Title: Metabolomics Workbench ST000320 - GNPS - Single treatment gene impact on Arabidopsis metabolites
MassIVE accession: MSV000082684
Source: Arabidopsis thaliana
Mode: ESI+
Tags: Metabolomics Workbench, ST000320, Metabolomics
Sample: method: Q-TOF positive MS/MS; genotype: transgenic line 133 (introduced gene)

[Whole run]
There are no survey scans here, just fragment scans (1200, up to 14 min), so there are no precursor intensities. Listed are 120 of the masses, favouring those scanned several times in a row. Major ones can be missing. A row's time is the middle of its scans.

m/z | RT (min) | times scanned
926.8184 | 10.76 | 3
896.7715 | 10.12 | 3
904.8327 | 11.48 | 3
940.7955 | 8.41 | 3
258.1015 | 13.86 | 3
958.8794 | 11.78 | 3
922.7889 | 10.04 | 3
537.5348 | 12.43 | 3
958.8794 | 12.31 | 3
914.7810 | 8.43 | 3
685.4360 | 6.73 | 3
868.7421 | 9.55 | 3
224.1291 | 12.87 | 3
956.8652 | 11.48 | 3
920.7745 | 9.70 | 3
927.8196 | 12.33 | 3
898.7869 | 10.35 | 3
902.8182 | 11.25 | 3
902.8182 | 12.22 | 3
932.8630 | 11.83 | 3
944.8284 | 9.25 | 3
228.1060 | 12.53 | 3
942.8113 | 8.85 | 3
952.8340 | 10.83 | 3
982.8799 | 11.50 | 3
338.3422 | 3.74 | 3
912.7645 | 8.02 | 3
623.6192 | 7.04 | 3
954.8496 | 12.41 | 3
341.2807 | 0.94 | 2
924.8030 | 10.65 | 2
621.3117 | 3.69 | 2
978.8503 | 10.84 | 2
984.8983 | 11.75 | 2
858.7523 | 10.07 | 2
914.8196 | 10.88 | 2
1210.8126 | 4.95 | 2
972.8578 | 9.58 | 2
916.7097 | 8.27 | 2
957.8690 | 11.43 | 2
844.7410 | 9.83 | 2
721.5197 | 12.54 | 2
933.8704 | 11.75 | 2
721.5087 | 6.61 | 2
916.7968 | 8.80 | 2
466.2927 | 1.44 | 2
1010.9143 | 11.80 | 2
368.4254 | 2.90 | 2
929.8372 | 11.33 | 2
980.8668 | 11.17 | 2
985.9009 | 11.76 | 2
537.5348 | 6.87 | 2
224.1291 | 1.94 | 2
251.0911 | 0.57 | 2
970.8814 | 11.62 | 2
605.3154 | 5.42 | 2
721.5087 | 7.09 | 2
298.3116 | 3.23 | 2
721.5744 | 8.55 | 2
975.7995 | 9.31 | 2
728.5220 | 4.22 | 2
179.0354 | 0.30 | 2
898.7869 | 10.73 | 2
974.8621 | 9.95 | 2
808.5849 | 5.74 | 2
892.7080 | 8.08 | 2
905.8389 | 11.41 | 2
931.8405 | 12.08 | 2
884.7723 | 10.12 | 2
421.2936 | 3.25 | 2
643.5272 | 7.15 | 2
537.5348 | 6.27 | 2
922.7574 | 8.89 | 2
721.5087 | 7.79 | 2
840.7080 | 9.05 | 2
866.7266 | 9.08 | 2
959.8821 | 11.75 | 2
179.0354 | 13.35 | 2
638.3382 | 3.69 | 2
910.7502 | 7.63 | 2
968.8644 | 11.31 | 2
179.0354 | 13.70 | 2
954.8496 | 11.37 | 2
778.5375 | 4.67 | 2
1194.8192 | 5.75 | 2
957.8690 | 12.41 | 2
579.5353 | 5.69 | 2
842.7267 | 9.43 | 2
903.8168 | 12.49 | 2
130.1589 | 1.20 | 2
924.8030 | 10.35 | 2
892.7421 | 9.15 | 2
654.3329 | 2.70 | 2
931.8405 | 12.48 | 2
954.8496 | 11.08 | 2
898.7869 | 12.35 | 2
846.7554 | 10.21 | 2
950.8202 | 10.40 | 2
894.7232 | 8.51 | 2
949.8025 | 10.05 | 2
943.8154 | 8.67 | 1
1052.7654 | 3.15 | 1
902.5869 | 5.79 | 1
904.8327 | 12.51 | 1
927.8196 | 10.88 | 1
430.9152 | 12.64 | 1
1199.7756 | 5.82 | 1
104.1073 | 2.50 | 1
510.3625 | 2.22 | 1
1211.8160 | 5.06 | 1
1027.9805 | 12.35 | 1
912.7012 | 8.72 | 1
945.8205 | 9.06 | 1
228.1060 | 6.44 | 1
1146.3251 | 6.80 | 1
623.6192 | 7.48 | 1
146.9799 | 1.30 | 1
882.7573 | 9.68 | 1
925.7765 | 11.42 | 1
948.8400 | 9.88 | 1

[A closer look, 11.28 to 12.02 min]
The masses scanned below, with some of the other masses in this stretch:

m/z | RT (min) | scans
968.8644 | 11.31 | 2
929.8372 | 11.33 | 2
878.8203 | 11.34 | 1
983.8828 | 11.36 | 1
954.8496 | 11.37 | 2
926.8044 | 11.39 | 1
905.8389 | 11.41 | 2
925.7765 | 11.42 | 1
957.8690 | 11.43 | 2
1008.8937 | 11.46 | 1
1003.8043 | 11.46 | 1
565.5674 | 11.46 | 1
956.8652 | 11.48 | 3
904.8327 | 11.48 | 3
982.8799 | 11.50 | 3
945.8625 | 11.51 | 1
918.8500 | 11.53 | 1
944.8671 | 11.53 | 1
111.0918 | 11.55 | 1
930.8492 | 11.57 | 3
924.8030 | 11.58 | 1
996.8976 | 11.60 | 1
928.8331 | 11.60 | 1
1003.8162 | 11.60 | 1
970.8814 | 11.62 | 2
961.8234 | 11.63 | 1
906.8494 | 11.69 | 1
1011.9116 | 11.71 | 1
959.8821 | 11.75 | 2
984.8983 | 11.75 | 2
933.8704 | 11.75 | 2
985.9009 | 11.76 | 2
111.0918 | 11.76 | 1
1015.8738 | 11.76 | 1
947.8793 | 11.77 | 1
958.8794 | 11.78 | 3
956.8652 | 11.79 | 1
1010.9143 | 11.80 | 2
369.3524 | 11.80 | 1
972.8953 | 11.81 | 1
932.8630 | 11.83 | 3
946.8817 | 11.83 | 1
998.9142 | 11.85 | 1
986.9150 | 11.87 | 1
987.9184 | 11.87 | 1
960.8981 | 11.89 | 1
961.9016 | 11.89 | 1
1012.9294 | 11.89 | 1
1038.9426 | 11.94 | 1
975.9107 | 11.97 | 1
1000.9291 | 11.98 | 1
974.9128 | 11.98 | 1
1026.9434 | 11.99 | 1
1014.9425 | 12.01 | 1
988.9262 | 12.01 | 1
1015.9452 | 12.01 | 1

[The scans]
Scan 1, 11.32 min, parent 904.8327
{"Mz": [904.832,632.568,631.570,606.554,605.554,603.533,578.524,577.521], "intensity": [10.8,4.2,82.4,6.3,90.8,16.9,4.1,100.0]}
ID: The ion is C57H110NO6+. A better scan would help confirm this.

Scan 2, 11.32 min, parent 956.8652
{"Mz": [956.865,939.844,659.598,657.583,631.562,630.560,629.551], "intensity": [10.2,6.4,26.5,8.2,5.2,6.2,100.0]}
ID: Lipid: TG 58:4 (C61H110O6, [M+NH4]+).
Fragment ions: 956.865: precursor; 659.598: C43H79O4+; 631.562: C41H75O4+; 629.551: C41H73O4+

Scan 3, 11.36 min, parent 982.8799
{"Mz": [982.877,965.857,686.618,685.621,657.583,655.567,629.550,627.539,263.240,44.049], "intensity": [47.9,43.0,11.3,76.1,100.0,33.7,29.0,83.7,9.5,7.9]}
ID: The ion is C63H116NO6+. Confidence 0.95. Likely class: Glycerolipids.
Fragment ions: 982.877: precursor; 686.618: C45H82O4+•; 655.567: C43H75O4+; 629.550: C41H73O4+

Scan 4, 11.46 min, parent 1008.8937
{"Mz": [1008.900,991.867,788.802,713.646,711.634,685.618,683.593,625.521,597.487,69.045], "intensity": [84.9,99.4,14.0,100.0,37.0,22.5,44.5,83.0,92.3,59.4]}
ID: The ion is best explained as C65H118NO6+.
Fragment ions: 1008.900: precursor; 991.867: C65H115O6+ (NH3 lost); 788.802: C56H102N+; 713.646: C47H85O4+; 683.593: C45H79O4+; 597.487: C39H65O4+

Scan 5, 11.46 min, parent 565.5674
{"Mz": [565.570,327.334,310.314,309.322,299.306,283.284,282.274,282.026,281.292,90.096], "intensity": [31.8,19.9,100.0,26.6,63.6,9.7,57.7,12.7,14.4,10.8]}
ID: Tentative composition C36H73N2O2+. The call may need more than this one scan. Much of the strong signal is not assigned to this ion.

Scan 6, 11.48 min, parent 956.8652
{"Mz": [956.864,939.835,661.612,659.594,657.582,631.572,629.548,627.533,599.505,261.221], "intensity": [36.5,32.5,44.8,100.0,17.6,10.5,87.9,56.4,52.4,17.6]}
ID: Lipid: TG 58:4 (C61H110O6, [M+NH4]+).
Fragment ions: 956.864: precursor; 939.835: C61H111O6+ (NH3 lost); 661.612: C43H81O4+; 659.594: C43H79O4+; 657.582: C43H77O4+; 629.548: C41H73O4+; 627.533: C41H71O4+; 599.505: C39H67O4+; 261.221: C18H29O+

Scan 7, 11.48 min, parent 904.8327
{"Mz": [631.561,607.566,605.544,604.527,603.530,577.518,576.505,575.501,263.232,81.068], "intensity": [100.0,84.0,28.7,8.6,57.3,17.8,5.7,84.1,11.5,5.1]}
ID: Lipid: TG 54:2 (C57H106O6, [M+NH4]+). Only the total of carbons and double bonds is known.
Fragment ions: 607.566: C39H75O4+; 604.527: C38H70NO4+; 577.518: C37H69O4+; 575.501: C37H67O4+

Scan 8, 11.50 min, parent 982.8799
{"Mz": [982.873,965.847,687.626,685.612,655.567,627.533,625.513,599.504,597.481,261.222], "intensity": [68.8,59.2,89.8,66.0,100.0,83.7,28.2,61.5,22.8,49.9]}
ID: Lipid: TG 60:5 (C63H112O6, [M+NH4]+).
Fragment ions: 982.873: precursor; 965.847: C63H113O6+ (NH3 lost); 687.626: C45H83O4+; 685.612: C45H81O4+; 655.567: C43H75O4+; 627.533: C41H71O4+; 599.504: C39H67O4+; 261.222: C18H29O+

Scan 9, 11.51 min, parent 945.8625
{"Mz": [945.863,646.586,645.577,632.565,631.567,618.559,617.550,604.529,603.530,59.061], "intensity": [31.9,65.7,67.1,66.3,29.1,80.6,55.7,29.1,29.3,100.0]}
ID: Tentative composition C59H113N2O6+. Another ion of the same compound would help confirm this. Confidence 0.74.
Fragment ions: 945.863: precursor; 631.567: C41H75O4+; 618.559: C40H74O4+•; 617.550: C40H73O4+; 604.529: C38H70NO4+; 603.530: C34H71N2O6+

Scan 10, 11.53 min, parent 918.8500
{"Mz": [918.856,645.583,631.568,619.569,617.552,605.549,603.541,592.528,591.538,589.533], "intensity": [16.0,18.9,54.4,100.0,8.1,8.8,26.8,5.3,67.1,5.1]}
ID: The ion is C58H112NO6+. A better scan would help confirm this.

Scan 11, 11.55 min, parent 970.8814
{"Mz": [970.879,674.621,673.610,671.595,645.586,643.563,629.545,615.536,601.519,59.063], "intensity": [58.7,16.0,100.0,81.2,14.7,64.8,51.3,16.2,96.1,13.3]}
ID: Lipid: TG 59:4 (C62H112O6, [M+NH4]+). Only the total of carbons and double bonds is known.
Fragment ions: 970.879: precursor; 674.621: C44H82O4+•; 673.610: C44H81O4+; 671.595: C44H79O4+; 643.563: C42H75O4+; 615.536: C40H71O4+; 601.519: C39H69O4+

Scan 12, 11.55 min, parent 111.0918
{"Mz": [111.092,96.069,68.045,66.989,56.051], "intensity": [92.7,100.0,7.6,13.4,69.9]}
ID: The ion is C6H11N2+. Confidence 0.98. Likely class: Azoles. A better scan would help confirm this.

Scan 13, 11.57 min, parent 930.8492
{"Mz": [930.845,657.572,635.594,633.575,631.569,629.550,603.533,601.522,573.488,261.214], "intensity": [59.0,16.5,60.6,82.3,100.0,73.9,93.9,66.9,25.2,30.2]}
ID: Lipid: TG 56:3 (C59H108O6, [M+NH4]+).
Fragment ions: 930.845: precursor; 635.594: C41H79O4+; 629.550: C41H73O4+; 603.533: C39H71O4+; 573.488: C37H65O4+

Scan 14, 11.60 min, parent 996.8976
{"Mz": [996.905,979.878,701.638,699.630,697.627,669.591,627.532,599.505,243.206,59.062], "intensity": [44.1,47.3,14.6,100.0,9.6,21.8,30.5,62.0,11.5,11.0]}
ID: The ion is C64H118NO6+.

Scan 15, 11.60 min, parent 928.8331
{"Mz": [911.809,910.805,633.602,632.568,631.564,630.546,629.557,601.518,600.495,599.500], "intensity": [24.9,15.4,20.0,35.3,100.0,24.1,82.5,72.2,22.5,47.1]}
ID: The ion is C59H110NO6+. Confidence 1.00. Likely class: Glycerolipids.
Fragment ions: 631.564: C41H75O4+; 630.546: C40H72NO4+; 601.518: C39H69O4+; 600.495: C38H66NO4+; 599.500: C39H67O4+

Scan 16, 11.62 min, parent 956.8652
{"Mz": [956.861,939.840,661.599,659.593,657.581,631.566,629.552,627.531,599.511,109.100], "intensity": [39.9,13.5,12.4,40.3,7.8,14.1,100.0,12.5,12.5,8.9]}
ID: [M+NH4]+ of TG 58:4, C61H110O6 (rule-based lipid annotation). Sum composition; the individual chains are not resolved.
Fragment ions: 956.861: precursor; 939.840: C61H111O6+ (NH3 lost); 657.581: C43H77O4+; 631.566: C41H75O4+; 629.552: C41H73O4+; 627.531: C41H71O4+; 109.100: C8H13+

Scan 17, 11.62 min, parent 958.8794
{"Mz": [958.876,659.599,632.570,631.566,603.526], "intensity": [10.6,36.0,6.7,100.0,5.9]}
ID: Level 3: TG 58:3 | C61H112O6 | [M+NH4]+. Only the total of carbons and double bonds is known.
Fragment ions: 958.876: precursor; 659.599: C43H79O4+; 631.566: C41H75O4+

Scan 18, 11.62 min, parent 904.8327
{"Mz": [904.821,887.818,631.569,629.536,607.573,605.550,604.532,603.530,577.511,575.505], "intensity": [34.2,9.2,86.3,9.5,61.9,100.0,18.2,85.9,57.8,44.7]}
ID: Level 3: TG 54:2 | C57H106O6 | [M+NH4]+. Only the total of carbons and double bonds is known.
Fragment ions: 904.821: precursor; 605.550: C39H73O4+

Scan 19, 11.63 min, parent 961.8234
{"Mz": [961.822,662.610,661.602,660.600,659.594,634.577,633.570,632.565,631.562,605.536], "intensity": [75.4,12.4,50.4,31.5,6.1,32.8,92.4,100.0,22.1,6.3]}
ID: The ion is C61H110NaO6+. Another ion of the same compound would help confirm this.

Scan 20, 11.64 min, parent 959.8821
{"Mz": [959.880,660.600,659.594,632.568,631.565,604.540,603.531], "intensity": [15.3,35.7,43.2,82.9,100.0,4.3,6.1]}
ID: Tentative composition C61H116NO6+.

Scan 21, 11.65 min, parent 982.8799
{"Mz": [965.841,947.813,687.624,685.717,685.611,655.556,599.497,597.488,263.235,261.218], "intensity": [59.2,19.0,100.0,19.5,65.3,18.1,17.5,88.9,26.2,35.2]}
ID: The ion is C63H116NO6+. Confidence 1.00. Likely class: Glycerolipids.
Fragment ions: 687.624: C45H83O4+; 685.611: C45H81O4+; 597.488: C39H65O4+

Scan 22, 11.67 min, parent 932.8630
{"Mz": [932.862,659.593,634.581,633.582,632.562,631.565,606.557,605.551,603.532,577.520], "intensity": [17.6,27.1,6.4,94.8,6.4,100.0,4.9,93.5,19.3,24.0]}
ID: Level 3: TG 56:2 | C59H110O6 | [M+NH4]+. Sum composition; the individual chains are not resolved.
Fragment ions: 932.862: precursor; 659.593: C43H79O4+; 633.582: C41H77O4+; 632.562: C40H74NO4+; 631.565: C41H75O4+; 605.551: C39H73O4+; 603.532: C39H71O4+; 577.520: C37H69O4+

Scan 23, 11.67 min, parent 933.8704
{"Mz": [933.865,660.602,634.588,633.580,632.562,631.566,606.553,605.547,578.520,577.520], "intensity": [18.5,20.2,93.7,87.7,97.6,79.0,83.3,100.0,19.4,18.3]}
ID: The ion is C59H114NO6+. Confidence 0.98. Likely class: Glycerolipids. What was isolated is the M+1 isotope of that ion.

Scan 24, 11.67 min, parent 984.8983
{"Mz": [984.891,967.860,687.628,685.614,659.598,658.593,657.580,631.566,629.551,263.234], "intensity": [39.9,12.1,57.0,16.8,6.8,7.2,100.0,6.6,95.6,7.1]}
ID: Level 3: TG 60:4 | C63H114O6 | [M+NH4]+.
Fragment ions: 984.891: precursor; 687.628: C45H83O4+; 685.614: C45H81O4+; 659.598: C43H79O4+; 657.580: C43H77O4+; 631.566: C41H75O4+; 629.551: C41H73O4+

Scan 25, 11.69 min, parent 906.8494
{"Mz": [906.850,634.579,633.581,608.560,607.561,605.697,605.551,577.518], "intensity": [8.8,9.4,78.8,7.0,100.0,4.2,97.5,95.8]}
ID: [M+NH4]+ of TG 54:1, C57H108O6 (rule-based lipid annotation). Sum composition; the individual chains are not resolved.
Fragment ions: 906.850: precursor; 633.581: C41H77O4+; 608.560: C38H74NO4+; 605.697: C43H89+; 605.551: C39H73O4+; 577.518: C37H69O4+

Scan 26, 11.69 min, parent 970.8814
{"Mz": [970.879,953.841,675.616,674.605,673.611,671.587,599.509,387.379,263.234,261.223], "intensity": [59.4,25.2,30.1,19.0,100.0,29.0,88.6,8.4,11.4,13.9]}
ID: The ion is C62H116NO6+. Confidence 1.00. Likely class: Glycerolipids.
Fragment ions: 970.879: precursor; 674.605: C43H80NO4+; 673.611: C44H81O4+

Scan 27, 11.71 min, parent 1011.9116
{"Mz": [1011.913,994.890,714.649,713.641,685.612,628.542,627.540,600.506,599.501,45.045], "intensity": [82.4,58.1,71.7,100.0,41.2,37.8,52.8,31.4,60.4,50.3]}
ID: Tentative composition C65H120NO6+. Confidence 0.89. Likely class: Glycerolipids. What was isolated is the M+1 isotope of that ion.

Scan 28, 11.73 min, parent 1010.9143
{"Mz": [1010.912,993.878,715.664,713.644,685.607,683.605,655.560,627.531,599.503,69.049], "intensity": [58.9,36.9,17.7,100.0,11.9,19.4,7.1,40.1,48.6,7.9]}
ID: Level 3: TG 62:5 | C65H116O6 | [M+NH4]+. Sum composition; the individual chains are not resolved.
Fragment ions: 1010.912: precursor; 993.878: C65H117O6+ (NH3 lost); 713.644: C47H85O4+; 627.531: C41H71O4+; 599.503: C39H67O4+

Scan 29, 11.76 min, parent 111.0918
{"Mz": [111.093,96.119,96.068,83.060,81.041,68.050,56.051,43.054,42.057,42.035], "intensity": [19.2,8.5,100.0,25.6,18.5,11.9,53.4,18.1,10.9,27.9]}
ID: The ion is C6H11N2+. Confidence 1.00. Likely class: Azoles.
Fragment ions: 83.060: C4H7N2+ (C2H4 lost); 68.050: C4H6N+ (C2H5N lost); 43.054: C3H7+ (C3H4N2 lost)

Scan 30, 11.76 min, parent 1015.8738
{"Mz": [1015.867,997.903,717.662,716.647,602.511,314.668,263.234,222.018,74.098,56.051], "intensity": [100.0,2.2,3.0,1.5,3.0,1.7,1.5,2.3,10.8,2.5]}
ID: Tentative composition C65H116NaO6+. Another ion of the same compound would help confirm this.

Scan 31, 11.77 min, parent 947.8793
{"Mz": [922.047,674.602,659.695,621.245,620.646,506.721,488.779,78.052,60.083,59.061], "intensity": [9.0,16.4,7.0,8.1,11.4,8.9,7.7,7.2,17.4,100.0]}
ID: Tentative composition C60H116NO6+. What was isolated is the M+1 isotope of that ion.

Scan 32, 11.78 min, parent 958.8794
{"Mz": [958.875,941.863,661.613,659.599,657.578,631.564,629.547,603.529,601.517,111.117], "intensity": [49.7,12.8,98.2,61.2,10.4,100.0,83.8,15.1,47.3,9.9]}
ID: triacylglycerol; TG 58:3; C61H112O6; [M+NH4]+. Sum composition; the individual chains are not resolved.
Fragment ions: 958.875: precursor; 661.613: C43H81O4+; 657.578: C43H77O4+; 631.564: C41H75O4+; 629.547: C41H73O4+; 601.517: C39H69O4+; 111.117: C8H15+

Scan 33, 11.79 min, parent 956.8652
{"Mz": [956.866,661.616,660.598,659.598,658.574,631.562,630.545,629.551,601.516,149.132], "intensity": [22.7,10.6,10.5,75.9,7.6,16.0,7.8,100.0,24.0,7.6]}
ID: Level 3: TG 58:4 | C61H110O6 | [M+NH4]+.
Fragment ions: 956.866: precursor; 659.598: C43H79O4+; 658.574: C42H76NO4+; 631.562: C41H75O4+; 630.545: C40H72NO4+; 629.551: C41H73O4+; 601.516: C39H69O4+; 149.132: C11H17+

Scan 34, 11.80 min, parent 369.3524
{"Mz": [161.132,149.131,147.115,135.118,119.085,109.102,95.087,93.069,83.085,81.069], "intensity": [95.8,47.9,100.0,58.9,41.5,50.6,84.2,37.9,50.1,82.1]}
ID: Tentative composition C27H45+. The call may need more than this one scan.

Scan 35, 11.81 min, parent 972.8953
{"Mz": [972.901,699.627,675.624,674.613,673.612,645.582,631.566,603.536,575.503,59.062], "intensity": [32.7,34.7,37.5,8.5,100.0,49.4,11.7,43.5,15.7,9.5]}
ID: [M+NH4]+ of TG 59:3, C62H114O6 (rule-based lipid annotation). Only the total of carbons and double bonds is known.
Fragment ions: 972.901: precursor; 699.627: C46H83O4+; 675.624: C44H83O4+; 673.612: C44H81O4+; 645.582: C42H77O4+; 631.566: C41H75O4+; 603.536: C39H71O4+; 575.503: C37H67O4+

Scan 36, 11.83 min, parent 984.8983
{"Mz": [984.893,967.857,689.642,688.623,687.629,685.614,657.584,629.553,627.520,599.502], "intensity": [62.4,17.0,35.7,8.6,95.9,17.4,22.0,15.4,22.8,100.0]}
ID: The ion is C63H118NO6+. Confidence 1.00. Likely class: Glycerolipids.
Fragment ions: 984.893: precursor; 689.642: C45H85O4+; 688.623: C44H82NO4+; 687.629: C45H83O4+; 685.614: C45H81O4+; 627.520: C40H69NO4+•; 599.502: C39H67O4+

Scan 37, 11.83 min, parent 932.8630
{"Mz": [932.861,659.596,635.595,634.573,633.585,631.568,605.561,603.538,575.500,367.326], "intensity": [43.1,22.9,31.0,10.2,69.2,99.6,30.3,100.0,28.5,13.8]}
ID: [M+NH4]+ of TG 56:2, C59H110O6 (rule-based lipid annotation).
Fragment ions: 932.861: precursor; 659.596: C43H79O4+; 635.595: C41H79O4+; 634.573: C40H76NO4+; 631.568: C41H75O4+; 575.500: C37H67O4+

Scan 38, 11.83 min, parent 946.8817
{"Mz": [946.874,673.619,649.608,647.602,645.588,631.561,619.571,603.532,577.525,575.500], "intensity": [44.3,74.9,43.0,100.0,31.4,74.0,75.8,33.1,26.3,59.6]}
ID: The ion is C60H116NO6+.

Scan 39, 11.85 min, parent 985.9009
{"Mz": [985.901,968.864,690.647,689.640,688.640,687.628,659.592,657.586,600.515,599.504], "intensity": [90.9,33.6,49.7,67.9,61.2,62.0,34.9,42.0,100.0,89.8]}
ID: The ion is C63H118NO6+. What was isolated is the M+1 isotope of that ion.

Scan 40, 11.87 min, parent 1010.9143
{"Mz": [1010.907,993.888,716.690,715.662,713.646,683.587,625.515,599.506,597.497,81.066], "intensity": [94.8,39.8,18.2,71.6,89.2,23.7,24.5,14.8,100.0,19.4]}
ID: The ion is C65H120NO6+. Confidence 0.98. Likely class: Glycerolipids.
Fragment ions: 1010.907: precursor; 716.690: C47H90NO3+; 713.646: C47H85O4+; 625.515: C41H69O4+

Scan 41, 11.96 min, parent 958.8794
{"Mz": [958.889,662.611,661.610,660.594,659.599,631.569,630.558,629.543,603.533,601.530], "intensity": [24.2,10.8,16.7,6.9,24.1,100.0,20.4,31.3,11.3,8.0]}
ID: Level 3: TG 58:3 | C61H112O6 | [M+NH4]+.
Fragment ions: 958.889: precursor; 661.610: C43H81O4+; 660.594: C42H78NO4+; 659.599: C43H79O4+; 630.558: C41H74O4+•; 603.533: C39H71O4+

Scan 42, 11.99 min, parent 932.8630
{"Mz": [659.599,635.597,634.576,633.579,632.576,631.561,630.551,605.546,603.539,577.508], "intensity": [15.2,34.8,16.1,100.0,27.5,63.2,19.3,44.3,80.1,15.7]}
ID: Lipid: TG 56:2 (C59H110O6, [M+NH4]+). Sum composition; the individual chains are not resolved.
Fragment ions: 635.597: C41H79O4+; 634.576: C40H76NO4+; 633.579: C41H77O4+; 605.546: C39H73O4+

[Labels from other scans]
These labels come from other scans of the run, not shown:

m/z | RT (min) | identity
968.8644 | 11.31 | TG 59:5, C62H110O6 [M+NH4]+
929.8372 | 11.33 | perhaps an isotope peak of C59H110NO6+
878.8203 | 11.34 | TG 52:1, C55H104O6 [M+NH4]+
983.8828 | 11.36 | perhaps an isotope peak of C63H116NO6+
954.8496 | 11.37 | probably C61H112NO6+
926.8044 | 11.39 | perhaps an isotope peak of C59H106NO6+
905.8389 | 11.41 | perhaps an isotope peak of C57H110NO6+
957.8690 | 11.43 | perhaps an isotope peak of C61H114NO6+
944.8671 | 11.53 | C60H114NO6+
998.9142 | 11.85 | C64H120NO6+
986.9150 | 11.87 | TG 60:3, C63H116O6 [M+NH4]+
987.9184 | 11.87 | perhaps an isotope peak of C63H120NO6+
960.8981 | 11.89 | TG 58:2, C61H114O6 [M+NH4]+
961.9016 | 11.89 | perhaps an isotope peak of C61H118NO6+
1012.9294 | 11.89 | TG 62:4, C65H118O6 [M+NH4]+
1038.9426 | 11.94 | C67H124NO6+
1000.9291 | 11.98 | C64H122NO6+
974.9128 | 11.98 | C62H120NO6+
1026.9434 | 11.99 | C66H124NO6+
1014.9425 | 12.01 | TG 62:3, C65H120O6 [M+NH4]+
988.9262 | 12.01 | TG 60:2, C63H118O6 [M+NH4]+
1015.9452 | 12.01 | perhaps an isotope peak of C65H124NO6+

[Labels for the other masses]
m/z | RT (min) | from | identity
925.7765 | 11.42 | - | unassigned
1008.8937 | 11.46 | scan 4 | C65H118NO6+
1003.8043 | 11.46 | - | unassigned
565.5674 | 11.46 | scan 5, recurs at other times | tentatively C36H73N2O2+ (the spectrum may be mixed) (perhaps background, or a peak's tail)
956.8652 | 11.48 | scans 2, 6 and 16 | TG 58:4, C61H110O6 [M+NH4]+
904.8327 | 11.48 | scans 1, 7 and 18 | TG 54:2, C57H106O6 [M+NH4]+
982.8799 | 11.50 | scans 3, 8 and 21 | TG 60:5, C63H112O6 [M+NH4]+
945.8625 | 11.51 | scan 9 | tentatively C59H113N2O6+
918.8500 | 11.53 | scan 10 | probably C58H112NO6+
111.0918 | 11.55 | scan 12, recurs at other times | probably C6H11N2+ (perhaps background, or a peak's tail)
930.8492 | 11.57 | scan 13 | TG 56:3, C59H108O6 [M+NH4]+
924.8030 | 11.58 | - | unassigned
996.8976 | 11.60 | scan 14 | probably C64H118NO6+
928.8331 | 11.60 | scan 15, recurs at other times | C59H110NO6+ (perhaps background, or a peak's tail)
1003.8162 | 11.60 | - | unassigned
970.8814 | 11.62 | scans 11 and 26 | TG 59:4, C62H112O6 [M+NH4]+
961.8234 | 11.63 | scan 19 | probably C61H110NaO6+
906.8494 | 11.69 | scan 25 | TG 54:1, C57H108O6 [M+NH4]+
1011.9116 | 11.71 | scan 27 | perhaps an isotope peak of C65H120NO6+
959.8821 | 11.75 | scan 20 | perhaps an isotope peak of C61H116NO6+
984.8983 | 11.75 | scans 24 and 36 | TG 60:4, C63H114O6 [M+NH4]+
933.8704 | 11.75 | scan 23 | perhaps an isotope peak of C59H114NO6+
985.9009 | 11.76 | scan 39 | perhaps an isotope peak of C63H118NO6+
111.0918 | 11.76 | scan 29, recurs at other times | C6H11N2+ (perhaps background, or a peak's tail)
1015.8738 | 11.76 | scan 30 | tentatively C65H116NaO6+
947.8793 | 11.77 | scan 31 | perhaps an isotope peak of C60H116NO6+
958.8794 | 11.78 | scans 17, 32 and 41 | TG 58:3, C61H112O6 [M+NH4]+
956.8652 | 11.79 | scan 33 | TG 58:4, C61H110O6 [M+NH4]+
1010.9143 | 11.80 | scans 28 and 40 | TG 62:5, C65H116O6 [M+NH4]+
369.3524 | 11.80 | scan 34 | tentatively C27H45+
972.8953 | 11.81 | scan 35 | TG 59:3, C62H114O6 [M+NH4]+
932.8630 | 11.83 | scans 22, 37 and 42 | TG 56:2, C59H110O6 [M+NH4]+
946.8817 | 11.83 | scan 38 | probably C60H116NO6+
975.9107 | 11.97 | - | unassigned